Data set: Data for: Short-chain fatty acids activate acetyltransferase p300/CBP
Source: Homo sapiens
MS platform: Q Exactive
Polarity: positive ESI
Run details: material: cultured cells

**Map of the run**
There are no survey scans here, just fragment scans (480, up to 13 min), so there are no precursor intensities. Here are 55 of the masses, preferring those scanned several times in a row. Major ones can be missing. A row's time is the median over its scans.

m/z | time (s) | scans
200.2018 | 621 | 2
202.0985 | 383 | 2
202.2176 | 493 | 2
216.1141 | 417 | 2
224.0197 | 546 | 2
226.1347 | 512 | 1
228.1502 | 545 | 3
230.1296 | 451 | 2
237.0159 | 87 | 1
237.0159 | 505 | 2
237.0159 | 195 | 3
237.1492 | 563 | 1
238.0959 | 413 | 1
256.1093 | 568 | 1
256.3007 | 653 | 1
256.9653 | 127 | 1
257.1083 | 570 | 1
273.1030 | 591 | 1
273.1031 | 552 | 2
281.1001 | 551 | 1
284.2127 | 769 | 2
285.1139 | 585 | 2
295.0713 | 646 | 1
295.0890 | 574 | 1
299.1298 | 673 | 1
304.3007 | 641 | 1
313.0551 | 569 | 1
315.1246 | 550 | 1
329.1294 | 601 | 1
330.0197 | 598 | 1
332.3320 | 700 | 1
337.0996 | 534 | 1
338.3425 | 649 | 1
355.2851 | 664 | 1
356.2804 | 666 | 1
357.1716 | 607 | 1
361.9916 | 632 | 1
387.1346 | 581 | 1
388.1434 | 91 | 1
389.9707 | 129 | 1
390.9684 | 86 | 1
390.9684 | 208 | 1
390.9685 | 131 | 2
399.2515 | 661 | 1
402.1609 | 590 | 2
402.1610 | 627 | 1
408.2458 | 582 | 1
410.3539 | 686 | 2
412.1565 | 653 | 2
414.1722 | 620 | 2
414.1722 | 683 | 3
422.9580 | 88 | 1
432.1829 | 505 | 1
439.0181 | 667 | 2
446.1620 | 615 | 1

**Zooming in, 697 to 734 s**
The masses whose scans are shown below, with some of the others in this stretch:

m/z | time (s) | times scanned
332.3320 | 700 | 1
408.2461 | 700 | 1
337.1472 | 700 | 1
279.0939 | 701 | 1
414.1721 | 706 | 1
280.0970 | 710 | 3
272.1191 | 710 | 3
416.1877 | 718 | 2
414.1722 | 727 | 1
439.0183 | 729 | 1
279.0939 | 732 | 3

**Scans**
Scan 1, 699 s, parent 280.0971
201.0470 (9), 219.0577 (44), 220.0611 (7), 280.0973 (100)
Best ion formula, uncertain: C18H16OP+. What was isolated is the M+1 isotope of that ion.

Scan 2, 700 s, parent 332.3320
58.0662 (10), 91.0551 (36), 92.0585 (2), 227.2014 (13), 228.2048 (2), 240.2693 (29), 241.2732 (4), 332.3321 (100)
Tentatively Benzyl-dimethyl-tetradecylammonium, CCCCCCCCCCCCCC[N+](C)(C)Cc1ccccc1 or a related isomer (C23H42N, [M]+). The call may need more than this one scan.
Peaks: 332.3321 precursor; 240.2693 C16H34N+ (C7H8 lost); 91.0551 C7H7+; 58.0662 C3H8N+

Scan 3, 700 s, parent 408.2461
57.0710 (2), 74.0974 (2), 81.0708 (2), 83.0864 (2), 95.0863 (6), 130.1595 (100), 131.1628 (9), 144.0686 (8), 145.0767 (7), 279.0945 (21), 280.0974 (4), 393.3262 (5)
Small ions: 145.0767 C9H9N2+, 130.1595 C8H20N+, 95.0863 C7H11+. Formula: undetermined. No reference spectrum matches.

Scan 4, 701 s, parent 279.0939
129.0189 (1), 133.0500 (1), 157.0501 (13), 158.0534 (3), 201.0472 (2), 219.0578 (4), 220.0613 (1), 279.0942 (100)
Best ion formula, uncertain: C18H16OP+.

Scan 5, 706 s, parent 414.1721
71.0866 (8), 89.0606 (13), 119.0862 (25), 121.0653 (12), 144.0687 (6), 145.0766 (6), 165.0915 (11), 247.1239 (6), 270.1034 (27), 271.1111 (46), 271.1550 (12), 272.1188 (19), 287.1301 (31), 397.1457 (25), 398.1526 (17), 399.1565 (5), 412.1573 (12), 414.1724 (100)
Mass differences fit NH3 to 397.1457. Small ions: 145.0766 C9H9N2+, 121.0653 C8H9O+, 119.0862 C9H11+. Formula: undetermined. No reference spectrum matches.

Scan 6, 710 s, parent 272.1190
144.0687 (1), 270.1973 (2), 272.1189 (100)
The ion is C18H14N3+. A better scan would help confirm this.

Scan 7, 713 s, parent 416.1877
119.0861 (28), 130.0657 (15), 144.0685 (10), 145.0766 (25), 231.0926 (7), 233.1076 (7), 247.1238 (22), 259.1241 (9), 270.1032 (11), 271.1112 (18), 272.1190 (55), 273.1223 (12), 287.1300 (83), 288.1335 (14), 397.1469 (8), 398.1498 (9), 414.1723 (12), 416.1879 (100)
Small ions: 145.0766 C9H9N2+, 130.0657 C9H8N+, 119.0861 C9H11+. Often a marker: 130.0657 (indole methylene); isomers are possible. Formula: undetermined. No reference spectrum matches.

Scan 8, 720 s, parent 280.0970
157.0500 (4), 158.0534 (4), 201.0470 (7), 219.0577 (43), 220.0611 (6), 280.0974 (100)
Best ion formula, uncertain: C18H16OP+. What was isolated is the M+1 isotope of that ion.

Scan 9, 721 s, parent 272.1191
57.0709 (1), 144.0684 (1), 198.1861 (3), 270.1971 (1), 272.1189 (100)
The ion is C18H14N3+. A better scan would help confirm this.

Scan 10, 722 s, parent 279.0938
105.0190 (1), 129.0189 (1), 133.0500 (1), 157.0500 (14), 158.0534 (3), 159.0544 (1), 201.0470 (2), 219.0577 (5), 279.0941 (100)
Best ion formula, uncertain: C18H16OP+.

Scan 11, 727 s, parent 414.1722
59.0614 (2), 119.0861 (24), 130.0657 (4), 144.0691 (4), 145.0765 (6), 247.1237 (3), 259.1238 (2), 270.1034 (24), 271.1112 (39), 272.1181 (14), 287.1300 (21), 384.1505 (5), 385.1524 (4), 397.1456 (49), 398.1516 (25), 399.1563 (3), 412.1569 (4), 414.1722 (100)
Mass differences fit NH3 to 397.1456. Small ions: 145.0765 C9H9N2+, 130.0657 C9H8N+, 119.0861 C9H11+. Formula: undetermined. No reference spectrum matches.

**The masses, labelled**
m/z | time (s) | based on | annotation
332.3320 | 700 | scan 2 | tentatively Benzyl-dimethyl-tetradecylammonium or an isomer, C23H42N [M]+, usually a lab contaminant
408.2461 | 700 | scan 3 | not assigned
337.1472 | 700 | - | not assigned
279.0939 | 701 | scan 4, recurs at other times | tentatively C18H16OP+ (perhaps background, or a peak's tail)
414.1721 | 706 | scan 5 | not assigned
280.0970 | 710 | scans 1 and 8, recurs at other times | perhaps an isotope peak of C18H16OP+ (perhaps background, or a peak's tail)
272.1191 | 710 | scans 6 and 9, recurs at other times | probably C18H14N3+ (perhaps background, or a peak's tail)
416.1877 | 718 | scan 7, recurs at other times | not assigned (perhaps background, or a peak's tail)
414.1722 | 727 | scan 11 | not assigned
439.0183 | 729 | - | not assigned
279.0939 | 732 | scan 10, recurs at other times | tentatively C18H16OP+ (perhaps background, or a peak's tail)